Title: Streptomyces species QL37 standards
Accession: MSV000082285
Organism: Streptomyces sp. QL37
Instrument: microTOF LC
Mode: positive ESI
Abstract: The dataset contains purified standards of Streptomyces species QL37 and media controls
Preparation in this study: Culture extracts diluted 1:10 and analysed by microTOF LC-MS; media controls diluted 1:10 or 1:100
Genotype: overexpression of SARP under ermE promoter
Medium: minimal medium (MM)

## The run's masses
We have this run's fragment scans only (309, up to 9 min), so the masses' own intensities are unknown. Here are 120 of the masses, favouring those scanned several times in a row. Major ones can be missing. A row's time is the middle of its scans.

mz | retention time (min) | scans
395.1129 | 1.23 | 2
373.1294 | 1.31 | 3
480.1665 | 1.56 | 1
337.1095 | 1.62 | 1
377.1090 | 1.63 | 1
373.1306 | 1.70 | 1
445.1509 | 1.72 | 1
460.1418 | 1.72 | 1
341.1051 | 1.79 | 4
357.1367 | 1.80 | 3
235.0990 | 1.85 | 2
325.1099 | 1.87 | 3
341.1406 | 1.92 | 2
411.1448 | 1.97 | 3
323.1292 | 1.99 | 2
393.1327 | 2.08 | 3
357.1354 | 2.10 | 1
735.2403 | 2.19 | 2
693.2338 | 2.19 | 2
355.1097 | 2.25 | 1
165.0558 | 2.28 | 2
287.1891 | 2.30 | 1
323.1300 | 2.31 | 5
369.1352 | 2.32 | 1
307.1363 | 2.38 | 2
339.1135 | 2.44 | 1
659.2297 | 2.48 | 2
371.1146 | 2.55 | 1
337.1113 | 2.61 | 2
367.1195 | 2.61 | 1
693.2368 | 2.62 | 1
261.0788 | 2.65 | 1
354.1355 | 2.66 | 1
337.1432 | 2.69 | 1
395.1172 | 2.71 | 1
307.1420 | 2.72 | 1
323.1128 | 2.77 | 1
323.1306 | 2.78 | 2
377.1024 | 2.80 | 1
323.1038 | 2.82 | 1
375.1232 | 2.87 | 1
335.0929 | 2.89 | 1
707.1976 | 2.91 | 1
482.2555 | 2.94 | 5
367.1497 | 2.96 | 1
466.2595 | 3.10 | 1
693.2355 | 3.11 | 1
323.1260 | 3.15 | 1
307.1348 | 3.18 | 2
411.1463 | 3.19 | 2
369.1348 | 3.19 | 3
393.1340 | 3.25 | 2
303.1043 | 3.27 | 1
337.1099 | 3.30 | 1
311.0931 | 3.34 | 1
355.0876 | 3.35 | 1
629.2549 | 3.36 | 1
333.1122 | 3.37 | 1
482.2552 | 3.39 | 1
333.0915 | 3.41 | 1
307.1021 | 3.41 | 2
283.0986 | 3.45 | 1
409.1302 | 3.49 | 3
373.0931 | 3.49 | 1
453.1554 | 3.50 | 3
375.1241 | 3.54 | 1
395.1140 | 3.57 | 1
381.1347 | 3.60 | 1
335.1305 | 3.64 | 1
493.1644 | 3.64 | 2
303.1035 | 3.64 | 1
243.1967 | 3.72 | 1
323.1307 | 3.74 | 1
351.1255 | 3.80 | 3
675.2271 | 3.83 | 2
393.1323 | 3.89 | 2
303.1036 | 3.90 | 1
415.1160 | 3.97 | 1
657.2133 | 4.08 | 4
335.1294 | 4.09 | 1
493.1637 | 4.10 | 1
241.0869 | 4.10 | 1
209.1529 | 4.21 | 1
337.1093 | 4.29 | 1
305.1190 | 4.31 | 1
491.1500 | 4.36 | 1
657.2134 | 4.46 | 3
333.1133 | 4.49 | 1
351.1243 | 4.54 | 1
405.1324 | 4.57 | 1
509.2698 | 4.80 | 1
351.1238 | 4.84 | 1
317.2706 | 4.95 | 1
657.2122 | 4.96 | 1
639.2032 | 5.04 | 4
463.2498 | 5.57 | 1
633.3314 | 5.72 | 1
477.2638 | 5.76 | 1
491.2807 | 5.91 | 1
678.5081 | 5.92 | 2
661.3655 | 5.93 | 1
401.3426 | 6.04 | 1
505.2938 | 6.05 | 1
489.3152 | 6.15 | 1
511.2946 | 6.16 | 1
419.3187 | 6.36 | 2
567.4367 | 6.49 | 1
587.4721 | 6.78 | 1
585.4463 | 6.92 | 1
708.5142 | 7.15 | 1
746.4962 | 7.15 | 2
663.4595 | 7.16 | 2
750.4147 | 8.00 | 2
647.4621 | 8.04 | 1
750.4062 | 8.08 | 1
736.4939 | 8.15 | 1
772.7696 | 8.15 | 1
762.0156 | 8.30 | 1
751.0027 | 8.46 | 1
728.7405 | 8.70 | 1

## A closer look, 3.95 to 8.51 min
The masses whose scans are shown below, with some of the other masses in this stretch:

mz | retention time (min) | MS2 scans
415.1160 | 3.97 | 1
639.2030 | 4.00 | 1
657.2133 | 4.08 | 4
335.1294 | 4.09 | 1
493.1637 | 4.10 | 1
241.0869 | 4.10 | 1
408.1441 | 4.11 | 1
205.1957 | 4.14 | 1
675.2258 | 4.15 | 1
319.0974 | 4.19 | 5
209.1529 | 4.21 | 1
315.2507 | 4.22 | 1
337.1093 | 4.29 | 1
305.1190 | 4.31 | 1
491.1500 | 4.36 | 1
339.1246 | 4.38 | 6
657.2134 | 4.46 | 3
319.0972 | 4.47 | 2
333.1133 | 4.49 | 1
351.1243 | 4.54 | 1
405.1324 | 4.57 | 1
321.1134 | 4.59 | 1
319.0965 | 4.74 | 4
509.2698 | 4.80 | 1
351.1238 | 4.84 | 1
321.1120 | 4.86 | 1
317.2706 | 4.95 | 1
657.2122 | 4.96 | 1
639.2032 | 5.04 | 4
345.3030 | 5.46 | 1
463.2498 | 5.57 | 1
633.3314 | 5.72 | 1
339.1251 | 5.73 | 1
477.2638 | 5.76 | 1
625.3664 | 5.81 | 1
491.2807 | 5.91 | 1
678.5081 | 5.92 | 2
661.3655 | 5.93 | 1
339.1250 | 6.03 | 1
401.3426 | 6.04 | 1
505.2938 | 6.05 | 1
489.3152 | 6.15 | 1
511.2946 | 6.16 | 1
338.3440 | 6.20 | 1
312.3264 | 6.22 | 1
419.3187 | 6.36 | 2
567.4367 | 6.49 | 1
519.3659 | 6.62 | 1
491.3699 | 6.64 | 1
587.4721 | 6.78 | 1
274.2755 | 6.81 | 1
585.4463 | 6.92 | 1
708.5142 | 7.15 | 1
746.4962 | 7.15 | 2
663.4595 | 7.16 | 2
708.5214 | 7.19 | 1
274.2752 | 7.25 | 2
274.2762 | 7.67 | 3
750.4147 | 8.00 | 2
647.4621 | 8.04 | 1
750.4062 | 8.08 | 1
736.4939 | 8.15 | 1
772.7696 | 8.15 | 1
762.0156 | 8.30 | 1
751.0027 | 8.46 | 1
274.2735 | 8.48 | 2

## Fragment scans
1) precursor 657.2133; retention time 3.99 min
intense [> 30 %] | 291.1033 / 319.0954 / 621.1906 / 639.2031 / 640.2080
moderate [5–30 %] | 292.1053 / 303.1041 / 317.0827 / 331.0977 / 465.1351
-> Candidate ion formulas, none certain: C33H38O12P+ 0.36; C28H37N2O16+ 0.09. Losses from the precursor: H2O to 639.2031, 2 H2O to 621.1906.

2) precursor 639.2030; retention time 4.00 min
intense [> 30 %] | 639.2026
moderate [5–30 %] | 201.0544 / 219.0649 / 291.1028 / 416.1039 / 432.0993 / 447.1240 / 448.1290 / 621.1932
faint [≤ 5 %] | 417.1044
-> Candidate ion formulas, none certain: C35H31N2O10+ 0.13; C28H35N2O15+ 0.11. Losses from the precursor: H2O to 621.1932.

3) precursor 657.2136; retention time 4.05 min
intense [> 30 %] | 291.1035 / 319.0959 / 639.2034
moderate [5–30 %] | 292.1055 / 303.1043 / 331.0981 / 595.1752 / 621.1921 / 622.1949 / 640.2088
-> Candidate ion formulas, none certain: C40H33O9+ 0.71; C35H33N2O11+ 0.11; C28H37N2O16+ 0.10. Top candidate: [M+H]+ of C40H32O9. Under C40H33O9+: assigned ions: 639.2034 C40H31O8+, 621.1921 C40H29O7+, 595.1752 C38H27O7+, 331.0981 C21H15O4+, 319.0959 C20H15O4+. Losses from the precursor: H2O to 639.2034, 2 H2O to 621.1921.

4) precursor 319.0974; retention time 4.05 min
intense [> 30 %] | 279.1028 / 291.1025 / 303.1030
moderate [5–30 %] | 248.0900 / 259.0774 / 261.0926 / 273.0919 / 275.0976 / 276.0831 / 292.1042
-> Best ion formula, uncertain: C20H15O4+.
Assigned peaks: 273.0919 C19H13O2+ (CH2O2 lost); 261.0926 C18H13O2+ (C2H2O2 lost); 259.0774 C18H11O2+ (C2H4O2 lost)

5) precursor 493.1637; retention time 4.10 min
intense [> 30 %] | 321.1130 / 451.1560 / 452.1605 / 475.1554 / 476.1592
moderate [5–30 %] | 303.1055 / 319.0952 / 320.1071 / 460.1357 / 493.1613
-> Candidate ion formulas, none certain: C19H29N2O13+ 0.22.

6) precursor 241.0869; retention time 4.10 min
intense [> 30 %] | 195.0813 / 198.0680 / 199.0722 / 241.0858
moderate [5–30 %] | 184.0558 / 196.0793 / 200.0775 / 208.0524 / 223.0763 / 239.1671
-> C15H13O3+; most likely C15H12O3 as [M+H]+. No structure assigned.
Assigned peaks: 241.0858 precursor; 223.0763 C15H11O2+ (H2O lost); 195.0813 C14H11O+ (CH2O2 lost)

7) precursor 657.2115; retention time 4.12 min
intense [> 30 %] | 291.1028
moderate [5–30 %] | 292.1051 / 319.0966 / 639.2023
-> Candidate ion formulas, none certain: C35H33N2O11+ 0.24.

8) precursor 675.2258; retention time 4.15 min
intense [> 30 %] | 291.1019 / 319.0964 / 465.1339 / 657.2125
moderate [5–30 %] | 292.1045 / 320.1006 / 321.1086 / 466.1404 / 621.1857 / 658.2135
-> Candidate ion formulas, none certain: C28H39N2O17+ 0.18. Losses from the precursor: H2O to 657.2125, 3 H2O to 621.1857.

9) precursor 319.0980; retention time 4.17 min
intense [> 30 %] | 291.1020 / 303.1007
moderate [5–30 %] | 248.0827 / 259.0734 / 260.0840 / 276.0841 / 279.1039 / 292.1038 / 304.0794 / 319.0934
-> Best ion formula, uncertain: C20H15O4+.
Assigned peaks: 319.0934 precursor; 259.0734 C18H11O2+ (C2H4O2 lost)

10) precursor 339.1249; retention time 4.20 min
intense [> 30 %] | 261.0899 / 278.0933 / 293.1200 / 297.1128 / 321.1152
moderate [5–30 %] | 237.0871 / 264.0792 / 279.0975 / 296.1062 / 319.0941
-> The ion is C20H19O5+. A better scan would help confirm this.
Chance of each structure for C20H18O5 [M+H]+: Glyceollin I, CC1(C)C=Cc2c(ccc3c2OCC2(O)c4ccc(O)cc4OC32)O1: 0.11; not listed: 0.89
Assigned peaks: 321.1152 C20H17O4+ (H2O lost); 297.1128 C18H17O4+ (C2H2O lost); 293.1200 C19H17O3+ (CH2O2 lost); 261.0899 C18H13O2+ (C2H6O3 lost)

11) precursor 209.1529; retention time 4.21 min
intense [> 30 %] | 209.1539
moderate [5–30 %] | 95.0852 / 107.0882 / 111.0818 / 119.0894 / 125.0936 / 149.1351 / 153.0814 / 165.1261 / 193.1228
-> Best ion formula, uncertain: C13H21O2+. A better scan would help confirm this.

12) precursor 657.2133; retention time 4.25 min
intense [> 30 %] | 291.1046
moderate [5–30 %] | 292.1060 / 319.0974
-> Candidate ion formulas, none certain: C35H33N2O11+ 0.13; C28H37N2O16+ 0.11.

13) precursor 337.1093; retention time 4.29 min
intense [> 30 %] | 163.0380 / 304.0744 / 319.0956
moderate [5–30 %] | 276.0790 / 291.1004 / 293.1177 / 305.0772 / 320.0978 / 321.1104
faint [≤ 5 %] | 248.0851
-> C20H17O5+; most likely C20H16O5 as [M+H]+. No structure assigned.
Assigned peaks: 319.0956 C20H15O4+ (H2O lost); 293.1177 C19H17O3+ (CO2 lost); 163.0380 C9H7O3+

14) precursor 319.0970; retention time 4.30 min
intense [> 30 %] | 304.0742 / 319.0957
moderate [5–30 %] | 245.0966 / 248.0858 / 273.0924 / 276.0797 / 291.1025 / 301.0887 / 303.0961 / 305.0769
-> C20H15O4+; most likely C20H14O4 as [M+H]+. No structure assigned.
Assigned peaks: 319.0957 precursor; 301.0887 C20H13O3+ (H2O lost); 273.0924 C19H13O2+ (CH2O2 lost); 245.0966 C18H13O+ (C2H2O3 lost)

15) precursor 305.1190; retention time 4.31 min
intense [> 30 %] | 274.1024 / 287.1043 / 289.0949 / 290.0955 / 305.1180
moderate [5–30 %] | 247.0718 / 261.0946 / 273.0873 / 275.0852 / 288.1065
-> Best ion formula, uncertain: C20H17O3+.

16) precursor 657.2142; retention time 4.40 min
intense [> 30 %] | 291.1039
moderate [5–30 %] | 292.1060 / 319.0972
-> Candidate ion formulas, none certain: C28H37N2O16+ 0.08.

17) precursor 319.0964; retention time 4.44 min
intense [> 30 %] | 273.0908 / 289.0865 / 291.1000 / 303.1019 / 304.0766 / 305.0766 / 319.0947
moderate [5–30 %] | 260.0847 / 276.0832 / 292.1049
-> Best ion formula, uncertain: C20H15O4+. A better scan would help confirm this.

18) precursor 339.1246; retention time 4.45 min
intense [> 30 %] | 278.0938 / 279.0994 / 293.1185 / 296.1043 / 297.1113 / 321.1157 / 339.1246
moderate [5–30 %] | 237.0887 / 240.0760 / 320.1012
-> C20H19O5+; most likely C20H18O5 as [M+H]+. No structure assigned.
Chance of each structure for C20H18O5 [M+H]+: Angucyclinone C, COc1cccc2c1COc1ccc3c(c1C2=O)C(=O)CC(C)(O)C3: 0.09; COc1cccc2c1C1Oc3ccc4c(c3C2O1)C(=O)CC(C)(O)C4: 0.06; not listed: 0.85
Assigned peaks: 339.1246 precursor; 321.1157 C20H17O4+ (H2O lost); 297.1113 C18H17O4+ (C2H2O lost); 293.1185 C19H17O3+ (CH2O2 lost); 279.0994 C18H15O3+ (C2H4O2 lost); 237.0887 C16H13O2+

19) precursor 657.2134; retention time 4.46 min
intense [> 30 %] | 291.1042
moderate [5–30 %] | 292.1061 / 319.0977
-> Candidate ion formulas, none certain: C31H38NaO14+ 0.13; C23H37N4O18+ 0.08.

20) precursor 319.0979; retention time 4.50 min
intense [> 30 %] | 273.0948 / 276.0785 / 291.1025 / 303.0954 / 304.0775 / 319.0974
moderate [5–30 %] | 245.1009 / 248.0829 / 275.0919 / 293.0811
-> Best ion formula, uncertain: C20H15O4+.

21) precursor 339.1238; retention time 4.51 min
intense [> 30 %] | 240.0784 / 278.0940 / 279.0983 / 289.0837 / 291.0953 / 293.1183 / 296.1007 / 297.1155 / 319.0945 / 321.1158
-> The ion is C20H19O5+. A better scan would help confirm this.
Assigned peaks: 321.1158 C20H17O4+ (H2O lost); 297.1155 C18H17O4+ (C2H2O lost); 293.1183 C19H17O3+ (CH2O2 lost); 289.0837 C19H13O3+; 279.0983 C18H15O3+ (C2H4O2 lost)

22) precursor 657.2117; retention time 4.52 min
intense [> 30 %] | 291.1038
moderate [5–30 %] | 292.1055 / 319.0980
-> Candidate ion formulas, none certain: C35H33N2O11+ 0.19.

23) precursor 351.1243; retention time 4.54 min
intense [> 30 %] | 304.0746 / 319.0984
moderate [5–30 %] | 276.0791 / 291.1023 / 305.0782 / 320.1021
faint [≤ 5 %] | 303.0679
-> The ion is C21H19O5+.
Assigned peaks: 319.0984 C20H15O4+ (CH4O lost); 303.0679 C19H11O4+

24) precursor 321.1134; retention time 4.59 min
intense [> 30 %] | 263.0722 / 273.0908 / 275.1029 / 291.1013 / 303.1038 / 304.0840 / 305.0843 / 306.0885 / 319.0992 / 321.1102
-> C20H17O4+; most likely C20H16O4 as [M+H]+. No structure assigned.
Assigned peaks: 321.1102 precursor; 305.0843 C19H13O4+ (CH4 lost); 303.1038 C20H15O3+ (H2O lost); 273.0908 C19H13O2+ (CH4O2 lost); 263.0722 C17H11O3+ (C3H6O lost)

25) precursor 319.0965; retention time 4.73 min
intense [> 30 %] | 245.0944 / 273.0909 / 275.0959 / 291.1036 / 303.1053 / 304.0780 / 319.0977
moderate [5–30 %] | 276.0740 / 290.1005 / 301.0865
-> Best ion formula, uncertain: C20H15O4+. Much of the strong signal is not assigned to this ion.

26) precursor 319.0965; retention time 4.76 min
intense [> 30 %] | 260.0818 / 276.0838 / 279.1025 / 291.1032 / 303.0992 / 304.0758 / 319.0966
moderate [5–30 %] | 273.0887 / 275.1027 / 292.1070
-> Best ion formula, uncertain: C20H15O4+. A better scan would help confirm this.
Assigned peaks: 319.0966 precursor; 273.0887 C19H13O2+ (CH2O2 lost)

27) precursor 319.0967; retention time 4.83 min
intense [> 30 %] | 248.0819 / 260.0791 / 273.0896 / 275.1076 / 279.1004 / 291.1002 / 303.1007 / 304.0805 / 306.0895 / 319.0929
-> Best ion formula, uncertain: C20H15O4+. A better scan would help confirm this.
Assigned peaks: 319.0929 precursor; 275.1076 C19H15O2+ (CO2 lost); 273.0896 C19H13O2+ (CH2O2 lost)

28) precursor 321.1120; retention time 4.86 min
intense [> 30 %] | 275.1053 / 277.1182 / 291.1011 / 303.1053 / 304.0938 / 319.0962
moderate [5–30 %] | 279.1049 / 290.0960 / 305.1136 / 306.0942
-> Best ion formula, uncertain: C20H17O4+.

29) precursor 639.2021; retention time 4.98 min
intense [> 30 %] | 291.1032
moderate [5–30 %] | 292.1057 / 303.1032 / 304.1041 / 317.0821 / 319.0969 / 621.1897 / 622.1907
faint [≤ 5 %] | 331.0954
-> Candidate ion formulas, none certain: C35H31N2O10+ 0.32; C21H40N2O18P+ 0.11; C23H35N4O17+ 0.08. Losses from the precursor: H2O to 621.1897.

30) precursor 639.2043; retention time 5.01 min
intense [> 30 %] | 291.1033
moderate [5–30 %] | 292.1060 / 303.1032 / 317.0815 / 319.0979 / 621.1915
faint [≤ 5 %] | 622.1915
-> Candidate ion formulas, none certain: C28H35N2O15+ 0.42; C35H31N2O10+ 0.15.

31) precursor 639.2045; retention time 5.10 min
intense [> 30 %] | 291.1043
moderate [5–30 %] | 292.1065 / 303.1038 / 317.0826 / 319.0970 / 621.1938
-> Candidate ion formulas, none certain: C28H35N2O15+ 0.29; C21H40N2O18P+ 0.15.

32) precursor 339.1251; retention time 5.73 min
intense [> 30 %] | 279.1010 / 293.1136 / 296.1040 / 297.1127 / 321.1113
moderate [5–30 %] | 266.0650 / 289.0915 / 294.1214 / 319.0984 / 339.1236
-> C20H19O5+; most likely C20H18O5 as [M+H]+. No structure assigned.
Assigned peaks: 339.1236 precursor; 321.1113 C20H17O4+ (H2O lost); 297.1127 C18H17O4+ (C2H2O lost); 293.1136 C19H17O3+ (CH2O2 lost); 279.1010 C18H15O3+ (C2H4O2 lost)

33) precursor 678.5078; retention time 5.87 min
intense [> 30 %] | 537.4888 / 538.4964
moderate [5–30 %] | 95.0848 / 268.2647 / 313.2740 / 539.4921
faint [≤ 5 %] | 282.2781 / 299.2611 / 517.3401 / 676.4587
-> PE 31:0, C36H72NO8P, [M+H]+; phosphatidylethanolamine by its class-specific fragments.
Assigned peaks: 537.4888 C34H65O4+; 313.2740 C19H37O3+; 282.2781 C18H36NO+; 268.2647 C17H34NO+; 95.0848 C7H11+

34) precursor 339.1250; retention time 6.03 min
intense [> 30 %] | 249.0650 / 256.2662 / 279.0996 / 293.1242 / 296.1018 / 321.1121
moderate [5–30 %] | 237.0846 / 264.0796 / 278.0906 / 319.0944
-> Best ion formula, uncertain: C20H19O5+.

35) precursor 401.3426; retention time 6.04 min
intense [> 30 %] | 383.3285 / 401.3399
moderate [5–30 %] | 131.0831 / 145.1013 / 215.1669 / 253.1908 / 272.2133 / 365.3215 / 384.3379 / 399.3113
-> The ion is C27H45O2+.
Chance of each structure for C27H44O2 [M+H]+: alfacalcidol, C=C1C(=CC=C2CCCC3(C)C2CCC3C(C)CCCC(C)C)CC(O)CC1O: 0.31; cholesta-5,7-dien-3beta,25-diol, CC(CCCC(C)(C)O)C1CCC2C3=CC=C4CC(O)CCC4(C)C3CCC21C: 0.09; CC(C)CCCC(C)C1CC2OC23C2=CCC4CC(O)CCC4(C)C2CCC13C: 0.05; CC(C)CCCC(C)C1CCC2C3=CCC4CC(O)CCC4(C)C34OC4CC21C: 0.04; not listed: 0.51
Assigned peaks: 401.3399 precursor; 383.3285 C27H43O+ (H2O lost); 365.3215 C27H41+ (2 H2O lost); 145.1013 C11H13+

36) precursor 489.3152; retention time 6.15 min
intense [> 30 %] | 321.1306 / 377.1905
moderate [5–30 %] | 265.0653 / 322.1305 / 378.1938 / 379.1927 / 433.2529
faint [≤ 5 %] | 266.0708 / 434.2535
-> C29H46O4P+; most likely C29H45O4P as [M+H]+. No structure assigned. Class: Organic phosphoric acids and derivatives.
Assigned peaks: 433.2529 C25H38O4P+ (C4H8 lost); 377.1905 C21H30O4P+

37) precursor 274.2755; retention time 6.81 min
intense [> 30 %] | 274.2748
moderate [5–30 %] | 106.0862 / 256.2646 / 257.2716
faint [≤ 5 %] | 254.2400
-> The ion is C16H36NO2+.
Chance of each structure: Palmitic acid, CCCCCCCCCCCCCCCC(=O)O as [M+NH4]+: 0.26; Lauryldiethanolamine, CCCCCCCCCCCCN(CCO)CCO as [M+H]+: 0.04; not listed: 0.70
Assigned peaks: 274.2748 precursor; 256.2646 C16H34NO+ (H2O lost); 106.0862 C4H12NO2+

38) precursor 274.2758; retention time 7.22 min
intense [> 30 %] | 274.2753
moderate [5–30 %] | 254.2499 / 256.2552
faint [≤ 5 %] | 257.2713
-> Best ion formula, uncertain: C16H36NO2+. A better scan would help confirm this.

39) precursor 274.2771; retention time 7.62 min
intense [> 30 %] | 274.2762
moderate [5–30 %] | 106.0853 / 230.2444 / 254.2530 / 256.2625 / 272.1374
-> C16H36NO2+; most likely C16H35NO2 as [M+H]+. No structure assigned.
Chance of each structure: Lauryldiethanolamine, CCCCCCCCCCCCN(CCO)CCO as [M+H]+: 0.26; Palmitic acid, CCCCCCCCCCCCCCCC(=O)O as [M+NH4]+: 0.12; not listed: 0.62
Assigned peaks: 274.2762 precursor; 256.2625 C16H34NO+ (H2O lost); 106.0853 C4H12NO2+

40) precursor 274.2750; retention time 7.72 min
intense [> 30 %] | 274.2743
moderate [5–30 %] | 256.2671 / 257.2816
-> Best ion formula, uncertain: C16H36NO2+. A better scan would help confirm this.

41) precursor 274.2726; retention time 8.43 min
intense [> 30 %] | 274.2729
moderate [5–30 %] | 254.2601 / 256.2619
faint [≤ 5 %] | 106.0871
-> Best ion formula, uncertain: C16H36NO2+. A better scan would help confirm this.
Chance of each structure for C16H32O2 [M+NH4]+: Palmitic acid, CCCCCCCCCCCCCCCC(=O)O: 0.29; not listed: 0.71
Assigned peaks: 274.2729 precursor; 256.2619 C16H34NO+ (H2O lost); 106.0871 C4H12NO2+

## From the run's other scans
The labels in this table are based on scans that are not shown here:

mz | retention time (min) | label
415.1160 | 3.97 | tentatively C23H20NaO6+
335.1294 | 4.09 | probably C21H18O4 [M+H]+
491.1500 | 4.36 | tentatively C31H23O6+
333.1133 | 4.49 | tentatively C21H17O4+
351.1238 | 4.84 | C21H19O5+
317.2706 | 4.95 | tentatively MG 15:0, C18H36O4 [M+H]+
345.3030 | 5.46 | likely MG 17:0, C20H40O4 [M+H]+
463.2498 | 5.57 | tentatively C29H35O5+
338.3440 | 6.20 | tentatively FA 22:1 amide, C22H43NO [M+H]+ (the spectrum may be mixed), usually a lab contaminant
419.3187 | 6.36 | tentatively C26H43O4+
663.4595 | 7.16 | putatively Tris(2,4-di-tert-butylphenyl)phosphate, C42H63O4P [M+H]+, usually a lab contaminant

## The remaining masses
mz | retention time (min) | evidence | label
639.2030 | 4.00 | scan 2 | no label
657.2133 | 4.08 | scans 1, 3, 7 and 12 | no label
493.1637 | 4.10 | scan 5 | no label
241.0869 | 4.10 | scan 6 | probably C15H12O3 [M+H]+
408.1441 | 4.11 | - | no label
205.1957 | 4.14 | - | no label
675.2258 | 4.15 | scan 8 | no label
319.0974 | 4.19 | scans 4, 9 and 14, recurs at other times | probably C20H14O4 [M+H]+ (perhaps background, or a peak's tail)
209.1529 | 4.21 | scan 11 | tentatively C13H21O2+
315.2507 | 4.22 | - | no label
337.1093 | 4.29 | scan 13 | probably C20H16O5 [M+H]+
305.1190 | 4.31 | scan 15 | tentatively C20H17O3+
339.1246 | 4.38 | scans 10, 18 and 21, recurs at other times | probably C20H18O5 [M+H]+ (perhaps background, or a peak's tail)
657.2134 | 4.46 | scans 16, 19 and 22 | no label
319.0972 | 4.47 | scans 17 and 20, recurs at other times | tentatively C20H15O4+ (perhaps background, or a peak's tail)
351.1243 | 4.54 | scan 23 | C21H19O5+
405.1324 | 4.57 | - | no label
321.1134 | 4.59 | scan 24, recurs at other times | probably C20H16O4 [M+H]+ (perhaps background, or a peak's tail)
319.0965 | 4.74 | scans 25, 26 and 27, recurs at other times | tentatively C20H15O4+ (the spectrum may be mixed) (perhaps background, or a peak's tail)
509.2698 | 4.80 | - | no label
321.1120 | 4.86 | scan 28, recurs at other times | tentatively C20H17O4+ (perhaps background, or a peak's tail)
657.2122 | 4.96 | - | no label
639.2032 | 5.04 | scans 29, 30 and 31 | no label
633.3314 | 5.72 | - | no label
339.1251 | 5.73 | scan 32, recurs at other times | probably C20H18O5 [M+H]+ (perhaps background, or a peak's tail)
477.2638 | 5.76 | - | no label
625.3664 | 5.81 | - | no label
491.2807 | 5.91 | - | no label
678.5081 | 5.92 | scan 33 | PE 31:0, C36H72NO8P [M+H]+
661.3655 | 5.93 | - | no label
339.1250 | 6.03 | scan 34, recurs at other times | tentatively C20H19O5+ (perhaps background, or a peak's tail)
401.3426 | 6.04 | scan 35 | C27H45O2+
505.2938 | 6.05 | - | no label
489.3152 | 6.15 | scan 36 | probably C29H45O4P [M+H]+
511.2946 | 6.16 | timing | probably [M+Na]+ of the molecule that gives 489.3152 (C29H45O4P)
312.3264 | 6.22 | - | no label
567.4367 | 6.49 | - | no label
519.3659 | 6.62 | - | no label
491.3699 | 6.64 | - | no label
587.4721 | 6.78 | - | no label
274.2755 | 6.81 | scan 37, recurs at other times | C16H36NO2+ (perhaps background, or a peak's tail)
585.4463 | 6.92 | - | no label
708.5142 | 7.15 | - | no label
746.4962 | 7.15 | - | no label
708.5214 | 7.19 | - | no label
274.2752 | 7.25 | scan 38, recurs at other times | tentatively C16H36NO2+ (perhaps background, or a peak's tail)
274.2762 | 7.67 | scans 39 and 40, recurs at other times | probably C16H35NO2 [M+H]+ (perhaps background, or a peak's tail)
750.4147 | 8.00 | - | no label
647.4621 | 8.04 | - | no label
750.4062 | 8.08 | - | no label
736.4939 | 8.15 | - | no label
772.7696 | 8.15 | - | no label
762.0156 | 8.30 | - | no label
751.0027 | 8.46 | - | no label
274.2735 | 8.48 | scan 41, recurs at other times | tentatively C16H36NO2+ (perhaps background, or a peak's tail)

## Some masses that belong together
- At 6.15 min, 2 masses probably come from one molecule, C29H45O4P: 489.3152 [M+H]+ and 511.2946 [M+Na]+.